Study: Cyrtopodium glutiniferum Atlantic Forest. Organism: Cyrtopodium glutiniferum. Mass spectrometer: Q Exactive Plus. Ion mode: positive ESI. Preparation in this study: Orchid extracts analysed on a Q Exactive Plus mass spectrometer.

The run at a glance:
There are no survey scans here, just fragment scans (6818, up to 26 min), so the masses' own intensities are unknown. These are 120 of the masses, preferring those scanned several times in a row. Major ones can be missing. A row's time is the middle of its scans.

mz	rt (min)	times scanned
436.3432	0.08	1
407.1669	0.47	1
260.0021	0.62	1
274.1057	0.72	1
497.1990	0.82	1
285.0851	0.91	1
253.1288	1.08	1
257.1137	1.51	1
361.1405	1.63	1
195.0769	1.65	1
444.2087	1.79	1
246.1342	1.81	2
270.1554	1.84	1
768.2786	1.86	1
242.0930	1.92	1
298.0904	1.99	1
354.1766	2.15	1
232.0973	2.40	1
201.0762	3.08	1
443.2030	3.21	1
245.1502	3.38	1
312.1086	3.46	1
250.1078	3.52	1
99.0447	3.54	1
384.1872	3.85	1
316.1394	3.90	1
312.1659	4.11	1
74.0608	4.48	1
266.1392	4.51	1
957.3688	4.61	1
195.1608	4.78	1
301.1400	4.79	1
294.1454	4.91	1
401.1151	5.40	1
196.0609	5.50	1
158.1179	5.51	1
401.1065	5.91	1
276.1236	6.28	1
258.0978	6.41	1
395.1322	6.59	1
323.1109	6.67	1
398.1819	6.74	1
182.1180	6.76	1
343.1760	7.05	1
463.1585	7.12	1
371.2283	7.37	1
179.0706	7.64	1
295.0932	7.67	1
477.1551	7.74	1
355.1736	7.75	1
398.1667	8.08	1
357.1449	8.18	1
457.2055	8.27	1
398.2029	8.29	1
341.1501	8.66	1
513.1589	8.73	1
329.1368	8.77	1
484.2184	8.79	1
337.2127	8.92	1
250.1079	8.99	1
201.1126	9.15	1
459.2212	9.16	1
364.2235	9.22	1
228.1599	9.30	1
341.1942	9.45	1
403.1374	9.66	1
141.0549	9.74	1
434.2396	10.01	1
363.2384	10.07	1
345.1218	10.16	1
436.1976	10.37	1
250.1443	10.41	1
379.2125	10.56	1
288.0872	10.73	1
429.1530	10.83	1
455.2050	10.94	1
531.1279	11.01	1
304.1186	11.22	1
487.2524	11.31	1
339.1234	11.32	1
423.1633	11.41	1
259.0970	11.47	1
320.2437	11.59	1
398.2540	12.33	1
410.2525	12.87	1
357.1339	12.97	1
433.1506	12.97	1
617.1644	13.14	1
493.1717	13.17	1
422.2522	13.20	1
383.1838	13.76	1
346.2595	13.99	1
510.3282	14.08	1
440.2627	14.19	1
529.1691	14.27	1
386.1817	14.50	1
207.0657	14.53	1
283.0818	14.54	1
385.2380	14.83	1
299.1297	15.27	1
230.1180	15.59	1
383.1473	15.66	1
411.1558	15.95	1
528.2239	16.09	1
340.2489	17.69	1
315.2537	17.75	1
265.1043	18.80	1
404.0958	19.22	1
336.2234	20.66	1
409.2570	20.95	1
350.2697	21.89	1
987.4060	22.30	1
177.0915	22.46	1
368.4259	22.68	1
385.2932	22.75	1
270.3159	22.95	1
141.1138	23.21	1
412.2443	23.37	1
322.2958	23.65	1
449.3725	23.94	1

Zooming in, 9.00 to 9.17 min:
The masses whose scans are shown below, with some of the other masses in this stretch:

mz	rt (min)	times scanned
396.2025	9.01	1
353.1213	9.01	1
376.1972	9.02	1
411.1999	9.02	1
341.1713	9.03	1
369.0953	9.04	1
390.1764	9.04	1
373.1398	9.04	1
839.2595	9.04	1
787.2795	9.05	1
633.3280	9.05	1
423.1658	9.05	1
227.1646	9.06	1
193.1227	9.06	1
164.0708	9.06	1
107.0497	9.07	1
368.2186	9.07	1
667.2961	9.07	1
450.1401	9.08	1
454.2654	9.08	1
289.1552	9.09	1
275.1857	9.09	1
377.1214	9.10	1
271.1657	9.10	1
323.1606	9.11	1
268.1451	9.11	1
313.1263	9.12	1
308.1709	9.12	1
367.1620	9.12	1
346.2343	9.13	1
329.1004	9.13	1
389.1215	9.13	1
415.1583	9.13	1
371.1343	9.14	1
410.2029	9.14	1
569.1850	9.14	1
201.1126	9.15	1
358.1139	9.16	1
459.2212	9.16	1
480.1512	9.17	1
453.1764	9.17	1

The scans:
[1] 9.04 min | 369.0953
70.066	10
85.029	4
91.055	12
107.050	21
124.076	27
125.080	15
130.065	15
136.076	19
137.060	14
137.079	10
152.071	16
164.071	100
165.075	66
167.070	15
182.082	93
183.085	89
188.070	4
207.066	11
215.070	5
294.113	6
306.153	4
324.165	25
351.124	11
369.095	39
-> Ion formula probably C15H22KO8+. This ion alone may not settle the call. Much of the strong signal is not assigned to this ion.

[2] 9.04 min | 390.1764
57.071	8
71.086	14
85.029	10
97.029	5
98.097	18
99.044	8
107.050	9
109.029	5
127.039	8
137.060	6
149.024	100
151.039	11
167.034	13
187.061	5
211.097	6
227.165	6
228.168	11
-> Likely formula C17H24O9 ([M+NH4]+, ion C17H28NO9+).
Annotated peaks:
  57.071 = C4H9+
  71.086 = C5H11+
  85.029 = C4H5O2+
  97.029 = C5H5O2+
  99.044 = C5H7O2+
  107.050 = C7H7O+
  109.029 = C6H5O2+
  127.039 = C6H7O3+
  137.060 = C8H9O2+
  149.024 = C8H5O3+
  151.039 = C8H7O3+
  167.034 = C8H7O4+
  187.061 = C8H11O5+
  211.097 = C11H15O4+ loss of C6H13NO5
  227.165 = C13H23O3+ loss of C4H5NO6

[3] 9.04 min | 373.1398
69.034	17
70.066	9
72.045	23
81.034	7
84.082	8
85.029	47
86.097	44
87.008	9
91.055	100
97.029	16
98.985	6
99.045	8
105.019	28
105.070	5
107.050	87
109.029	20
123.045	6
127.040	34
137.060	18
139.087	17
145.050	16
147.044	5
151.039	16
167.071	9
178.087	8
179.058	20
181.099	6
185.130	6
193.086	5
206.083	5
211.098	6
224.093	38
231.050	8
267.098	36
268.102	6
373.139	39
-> Fragments with one fitting formula: 127.040 C6H7O3+, 123.045 C7H7O2+, 109.029 C6H5O2+, 107.050 C7H7O+, 105.070 C8H9+, 105.019 C3H5O4+, 99.045 C5H7O2+, 97.029 C5H5O2+, 91.055 C7H7+, 87.008 C3H3O3+, 86.097 C5H12N+, 85.029 C4H5O2+, 81.034 C5H5O+, 72.045 C3H6NO+, 69.034 C4H5O+. Formula: undetermined. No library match.

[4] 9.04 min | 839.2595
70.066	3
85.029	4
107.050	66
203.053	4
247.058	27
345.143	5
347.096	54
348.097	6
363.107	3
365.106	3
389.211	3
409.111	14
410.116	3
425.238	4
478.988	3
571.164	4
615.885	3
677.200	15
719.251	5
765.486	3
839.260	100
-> Likely formula C36H48O21 ([M+Na]+, ion C36H48NaO21+). Class: Organooxygen compounds.
Annotated peaks:
  85.029 = C4H5O2+
  107.050 = C7H7O+
  203.053 = C6H12NaO6+
  347.096 = C12H20NaO10+
  363.107 = C16H20NaO8+
  389.211 = C24H30NaO3+
  839.260 = C36H48NaO21+ (precursor)

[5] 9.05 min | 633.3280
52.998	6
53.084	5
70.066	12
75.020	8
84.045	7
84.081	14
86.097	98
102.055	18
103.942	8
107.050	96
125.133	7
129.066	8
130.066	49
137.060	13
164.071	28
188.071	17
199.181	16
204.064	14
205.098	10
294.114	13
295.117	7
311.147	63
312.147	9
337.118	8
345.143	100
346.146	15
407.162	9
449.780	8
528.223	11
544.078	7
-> Fragments with one fitting formula: 130.066 C9H8N+, 129.066 C5H9N2O2+, 125.133 C9H17+, 107.050 C7H7O+, 102.055 C4H8NO2+, 86.097 C5H12N+, 84.081 C5H10N+, 84.045 C4H6NO+, 70.066 C4H8N+. Formula: undetermined. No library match.

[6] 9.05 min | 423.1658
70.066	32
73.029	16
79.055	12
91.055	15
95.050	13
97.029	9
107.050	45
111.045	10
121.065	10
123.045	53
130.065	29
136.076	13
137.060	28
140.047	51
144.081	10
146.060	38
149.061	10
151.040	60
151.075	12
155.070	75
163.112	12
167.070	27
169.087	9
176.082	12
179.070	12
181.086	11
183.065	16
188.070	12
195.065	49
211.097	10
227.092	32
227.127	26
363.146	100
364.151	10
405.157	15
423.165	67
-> Losses from the precursor: H2O to 405.157, C2H4O2 to 363.146. Fragments with one fitting formula: 163.112 C11H15O+, 130.065 C9H8N+, 123.045 C7H7O2+, 121.065 C8H9O+, 111.045 C6H7O2+, 107.050 C7H7O+, 97.029 C5H5O2+, 95.050 C6H7O+, 91.055 C7H7+, 79.055 C6H7+, 73.029 C3H5O2+, 70.066 C4H8N+. Formula: undetermined. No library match.

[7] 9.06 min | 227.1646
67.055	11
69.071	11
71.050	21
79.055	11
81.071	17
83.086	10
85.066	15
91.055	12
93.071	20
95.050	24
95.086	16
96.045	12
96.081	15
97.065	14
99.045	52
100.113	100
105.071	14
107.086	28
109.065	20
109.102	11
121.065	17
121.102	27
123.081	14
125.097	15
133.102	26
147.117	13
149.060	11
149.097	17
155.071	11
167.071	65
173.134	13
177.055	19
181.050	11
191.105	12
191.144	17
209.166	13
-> Likely formula C13H22O3 ([M+H]+, ion C13H23O3+).
Annotated peaks:
  67.055 = C5H7+ loss of C8H16O3
  69.071 = C5H9+ loss of C8H14O3
  71.050 = C4H7O+ loss of C9H16O2
  79.055 = C6H7+ loss of C7H16O3
  81.071 = C6H9+ loss of C7H14O3
  83.086 = C6H11+ loss of C7H12O3
  85.066 = C5H9O+ loss of C8H14O2
  91.055 = C7H7+
  93.071 = C7H9+ loss of C6H14O3
  95.050 = C6H7O+ loss of C7H16O2
  95.086 = C7H11+ loss of C6H12O3
  97.065 = C6H9O+ loss of C7H14O2
  99.045 = C5H7O2+ loss of C8H16O
  105.071 = C8H9+
  107.086 = C8H11+ loss of C5H12O3
  109.065 = C7H9O+ loss of C6H14O2
  109.102 = C8H13+ loss of C5H10O3
  121.065 = C8H9O+
  121.102 = C9H13+ loss of C4H10O3
  123.081 = C8H11O+ loss of C5H12O2
  125.097 = C8H13O+ loss of C5H10O2
  133.102 = C10H13+
  147.117 = C11H15+
  149.097 = C10H13O+
  155.071 = C8H11O3+ loss of C5H12
  173.134 = C13H17+ loss of 3 H2O
  191.144 = C13H19O+ loss of 2 H2O

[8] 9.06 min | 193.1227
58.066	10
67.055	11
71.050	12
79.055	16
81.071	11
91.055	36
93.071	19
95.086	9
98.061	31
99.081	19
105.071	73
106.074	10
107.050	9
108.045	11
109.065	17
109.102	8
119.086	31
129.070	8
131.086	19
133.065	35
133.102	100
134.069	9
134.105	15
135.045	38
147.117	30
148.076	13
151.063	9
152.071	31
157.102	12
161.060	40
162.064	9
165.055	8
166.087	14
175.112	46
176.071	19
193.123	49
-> Composition C12H17O2+; not identified further.
Annotated peaks:
  67.055 = C5H7+ loss of C7H10O2
  71.050 = C4H7O+ loss of C8H10O
  79.055 = C6H7+ loss of C6H10O2
  81.071 = C6H9+ loss of C6H8O2
  91.055 = C7H7+ loss of C5H10O2
  93.071 = C7H9+ loss of C5H8O2
  95.086 = C7H11+ loss of C5H6O2
  99.081 = C6H11O+ loss of C6H6O
  105.071 = C8H9+ loss of C4H8O2
  107.050 = C7H7O+ loss of C5H10O
  109.065 = C7H9O+ loss of C5H8O
  109.102 = C8H13+ loss of C4H4O2
  119.086 = C9H11+ loss of C3H6O2
  129.070 = C10H9+
  131.086 = C10H11+ loss of C2H6O2
  133.065 = C9H9O+ loss of C3H8O
  133.102 = C10H13+ loss of C2H4O2
  135.045 = C8H7O2+ loss of C4H10
  147.117 = C11H15+ loss of CH2O2
  157.102 = C12H13+ loss of 2 H2O
  175.112 = C12H15O+ loss of H2O
  193.123 = C12H17O2+ (precursor)
Chance of each structure:
  Jasmonic acid, CCC=CCC1C(=O)CCC1CC(=O)O as [M+H-H2O]+ (25%)
  3a,4,5,5a,6,7,8,9b-octahydro-3H-benzo[g][1]benzofuran-2-one, O=C1CC2CCC3CCCC=C3C2O1 as [M+H]+ (8%)
  not listed (67%)

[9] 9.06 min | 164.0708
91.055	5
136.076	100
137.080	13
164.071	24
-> Composition C9H10NO2+; not identified further. This scan alone may not settle the call.
Annotated peaks:
  91.055 = C7H7+ loss of C2H3NO2
  136.076 = C8H10NO+ loss of CO
  164.071 = C9H10NO2+ (precursor)
Chance of each structure for C9H11NO3 [M+H-H2O]+:
  Tyrosine, NC(Cc1ccc(O)cc1)C(=O)O (13%)
  2-(2-imino-6-oxocyclohexylidene)propanoic acid, CC(C(=O)O)=C1C(=N)CCCC1=O (5%)
  CC(=O)c1c(CO)cnc(C)c1O (4%)
  3-Hydroxyphenylalanine, NC(Cc1cccc(O)c1)C(=O)O (3%)
  not listed (75%)

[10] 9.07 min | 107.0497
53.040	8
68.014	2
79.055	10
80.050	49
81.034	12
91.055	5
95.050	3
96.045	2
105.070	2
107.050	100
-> Composition C7H7O+; not identified further.

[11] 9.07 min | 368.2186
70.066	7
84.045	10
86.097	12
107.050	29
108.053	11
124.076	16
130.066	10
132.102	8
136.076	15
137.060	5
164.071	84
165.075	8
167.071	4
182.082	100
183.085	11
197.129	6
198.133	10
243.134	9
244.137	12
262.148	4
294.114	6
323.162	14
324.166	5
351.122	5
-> Losses from the precursor: C2H7N to 323.162. Fragments with one fitting formula: 136.076 C8H10NO+, 132.102 C6H14NO2+, 130.066 C9H8N+, 124.076 C7H10NO+, 107.050 C7H7O+, 86.097 C5H12N+, 84.045 C4H6NO+, 70.066 C4H8N+. Candidate ion formulas, none certain: C18H30N3O5+ 0.49. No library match.

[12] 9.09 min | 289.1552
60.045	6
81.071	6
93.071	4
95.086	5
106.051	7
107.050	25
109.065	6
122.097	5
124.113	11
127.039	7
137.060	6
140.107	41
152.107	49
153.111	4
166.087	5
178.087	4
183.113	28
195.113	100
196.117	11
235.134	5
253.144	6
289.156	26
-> Likely formula C16H20N2O3 ([M+H]+, ion C16H21N2O3+).
Annotated peaks:
  60.045 = C2H6NO+
  81.071 = C6H9+
  93.071 = C7H9+ loss of C9H12N2O3
  95.086 = C7H11+ loss of C9H10N2O3
  106.051 = C3H8NO3+ loss of C13H13N
  107.050 = C7H7O+ loss of C9H14N2O2
  109.065 = C7H9O+ loss of C9H12N2O2
  122.097 = C8H12N+ loss of C8H9NO3
  124.113 = C8H14N+ loss of C8H7NO3
  127.039 = C6H7O3+ loss of C10H14N2
  137.060 = C8H9O2+ loss of C8H12N2O
  140.107 = C8H14NO+ loss of C8H7NO2
  152.107 = C9H14NO+ loss of C7H7NO2
  166.087 = C9H12NO2+ loss of C7H9NO
  178.087 = C10H12NO2+ loss of C6H9NO
  183.113 = C9H15N2O2+ loss of C7H6O
  195.113 = C10H15N2O2+ loss of C6H6O
  235.134 = C14H19O3+ loss of C2H2N2
  289.156 = C16H21N2O3+ (precursor)

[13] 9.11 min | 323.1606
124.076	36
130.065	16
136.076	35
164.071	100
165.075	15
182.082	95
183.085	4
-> Ion formula probably C16H23N2O5+.
Annotated peaks:
  124.076 = C7H10NO+ loss of C9H13NO4
  130.065 = C9H8N+ loss of C7H15NO5
  136.076 = C8H10NO+ loss of C8H13NO4
  164.071 = C9H10NO2+ loss of C7H13NO3
  182.082 = C9H12NO3+ loss of C7H11NO2

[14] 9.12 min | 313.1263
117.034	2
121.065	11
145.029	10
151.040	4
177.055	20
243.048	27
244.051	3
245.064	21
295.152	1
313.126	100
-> Likely formula C13H22O7 ([M+Na]+, ion C13H22NaO7+). This ion alone may not settle the call.
Annotated peaks:
  117.034 = C8H5O+
  121.065 = C8H9O+
  145.029 = C9H5O2+
  151.040 = C8H7O3+
  177.055 = C10H9O3+
  243.048 = C8H12NaO7+ loss of C5H10
  245.064 = C8H14NaO7+ loss of C5H8
  313.126 = C13H22NaO7+ (precursor)

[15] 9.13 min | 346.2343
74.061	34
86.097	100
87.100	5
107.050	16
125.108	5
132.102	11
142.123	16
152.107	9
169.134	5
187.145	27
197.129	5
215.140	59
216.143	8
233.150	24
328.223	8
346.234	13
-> Likely formula C16H31N3O5 ([M+H]+, ion C16H32N3O5+).
Annotated peaks:
  74.061 = C3H8NO+
  86.097 = C5H12N+
  107.050 = C7H7O+
  125.108 = C7H13N2+
  132.102 = C6H14NO2+
  142.123 = C8H16NO+
  152.107 = C9H14NO+ loss of C7H18N2O4
  169.134 = C9H17N2O+ loss of C7H15NO4
  187.145 = C9H19N2O2+ loss of C7H13NO3
  197.129 = C10H17N2O2+ loss of C6H15NO3
  215.140 = C10H19N2O3+ loss of C6H13NO2
  233.150 = C10H21N2O4+ loss of C6H11NO
  346.234 = C16H32N3O5+ (precursor)

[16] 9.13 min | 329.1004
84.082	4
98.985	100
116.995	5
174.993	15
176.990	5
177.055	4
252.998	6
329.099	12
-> Appears at about the same time as scan 14, and the two masses fit one molecule, C13H22O7, as [M+Na]+ there and [M+K]+ here. The ion is then C13H22KO7+.
Annotated peaks:
  98.985 = C2H4KO2+
  116.995 = C2H6KO3+
  329.099 = C13H22KO7+ (precursor)

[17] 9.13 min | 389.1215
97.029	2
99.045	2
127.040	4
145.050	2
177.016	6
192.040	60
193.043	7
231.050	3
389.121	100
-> Likely formula C18H22O8 ([M+Na]+, ion C18H22NaO8+).
Annotated peaks:
  97.029 = C5H5O2+
  99.045 = C5H7O2+
  127.040 = C6H7O3+
  145.050 = C6H9O4+
  177.016 = C7H6NaO4+
  192.040 = C8H9NaO4+•
  231.050 = C9H11O7+ loss of C9H11NaO
  389.121 = C18H22NaO8+ (precursor)
Chance of each structure for C18H22O8 [M+Na]+:
  COc1cc(C(O)C(CO)Oc2c(OC)cc(O)cc2OC)ccc1O (12%)
  COc1cc(C(O)COc2c(OC)cc(O)cc2OC)cc(OC)c1O (in silico) (3%)
  not listed (85%)

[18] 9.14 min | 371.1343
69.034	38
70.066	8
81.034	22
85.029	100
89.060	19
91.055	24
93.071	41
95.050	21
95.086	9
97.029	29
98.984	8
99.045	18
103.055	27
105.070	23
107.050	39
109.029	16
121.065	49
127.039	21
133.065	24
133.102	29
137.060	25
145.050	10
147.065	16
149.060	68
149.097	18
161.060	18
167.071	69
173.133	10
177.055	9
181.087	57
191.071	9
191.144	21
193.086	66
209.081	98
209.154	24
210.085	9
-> Composition C17H23O9+; not identified further.
Annotated peaks:
  69.034 = C4H5O+
  81.034 = C5H5O+
  85.029 = C4H5O2+
  89.060 = C4H9O2+
  91.055 = C7H7+
  93.071 = C7H9+
  95.050 = C6H7O+
  95.086 = C7H11+
  97.029 = C5H5O2+
  99.045 = C5H7O2+
  103.055 = C8H7+
  105.070 = C8H9+
  107.050 = C7H7O+
  109.029 = C6H5O2+
  121.065 = C8H9O+
  127.039 = C6H7O3+
  133.065 = C9H9O+
  133.102 = C10H13+
  137.060 = C8H9O2+
  145.050 = C6H9O4+
  147.065 = C6H11O4+
  149.060 = C9H9O2+
  149.097 = C10H13O+
  161.060 = C10H9O2+
  167.071 = C9H11O3+
  173.133 = C13H17+ loss of C4H6O9
  177.055 = C10H9O3+ loss of C7H14O6
  181.087 = C10H13O3+ loss of C7H10O6
  191.071 = C11H11O3+ loss of C6H12O6
  191.144 = C13H19O+ loss of C4H4O8
  193.086 = C11H13O3+ loss of C6H10O6
  209.081 = C11H13O4+ loss of C6H10O5
  209.154 = C13H21O2+ loss of C4H2O7

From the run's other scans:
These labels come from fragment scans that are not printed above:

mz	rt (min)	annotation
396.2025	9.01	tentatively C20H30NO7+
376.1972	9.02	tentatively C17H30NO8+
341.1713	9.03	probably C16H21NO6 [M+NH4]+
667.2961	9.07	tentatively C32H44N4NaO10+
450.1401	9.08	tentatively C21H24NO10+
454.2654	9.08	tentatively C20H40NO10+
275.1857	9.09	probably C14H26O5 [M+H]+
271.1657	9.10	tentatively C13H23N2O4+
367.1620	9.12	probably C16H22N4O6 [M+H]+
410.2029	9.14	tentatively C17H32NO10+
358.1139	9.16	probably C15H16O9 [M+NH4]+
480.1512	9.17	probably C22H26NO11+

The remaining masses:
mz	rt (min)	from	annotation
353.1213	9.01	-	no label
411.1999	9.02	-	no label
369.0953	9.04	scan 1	tentatively C15H22KO8+ (the spectrum may be mixed)
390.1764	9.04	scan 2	probably C17H24O9 [M+NH4]+
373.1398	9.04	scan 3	no label
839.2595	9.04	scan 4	probably C36H48O21 [M+Na]+
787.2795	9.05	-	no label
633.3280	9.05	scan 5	no label
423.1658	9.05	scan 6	no label
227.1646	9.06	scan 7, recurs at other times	probably C13H22O3 [M+H]+ (perhaps background, or a peak's tail)
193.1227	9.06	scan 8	C12H17O2+
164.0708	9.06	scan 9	probably C9H10NO2+
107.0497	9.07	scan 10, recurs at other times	probably C7H7O+ (perhaps background, or a peak's tail)
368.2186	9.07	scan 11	no label
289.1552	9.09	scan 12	probably C16H20N2O3 [M+H]+
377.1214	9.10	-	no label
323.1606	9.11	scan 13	tentatively C16H23N2O5+
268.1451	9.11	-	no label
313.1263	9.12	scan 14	probably C13H22O7 [M+Na]+
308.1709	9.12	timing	probably [M+NH4]+ of the molecule that gives 313.1263 (C13H22O7)
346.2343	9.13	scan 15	probably C16H31N3O5 [M+H]+
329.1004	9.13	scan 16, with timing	probably [M+K]+ of the molecule that gives 313.1263 (C13H22O7)
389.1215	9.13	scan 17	probably C18H22O8 [M+Na]+
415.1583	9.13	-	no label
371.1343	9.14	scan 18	C17H23O9+
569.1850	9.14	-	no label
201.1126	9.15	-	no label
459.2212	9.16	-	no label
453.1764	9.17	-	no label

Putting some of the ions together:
- At 9.12 min, 3 masses probably come from one molecule, C13H22O7: 313.1263 [M+Na]+, 308.1709 [M+NH4]+ and 329.1004 [M+K]+.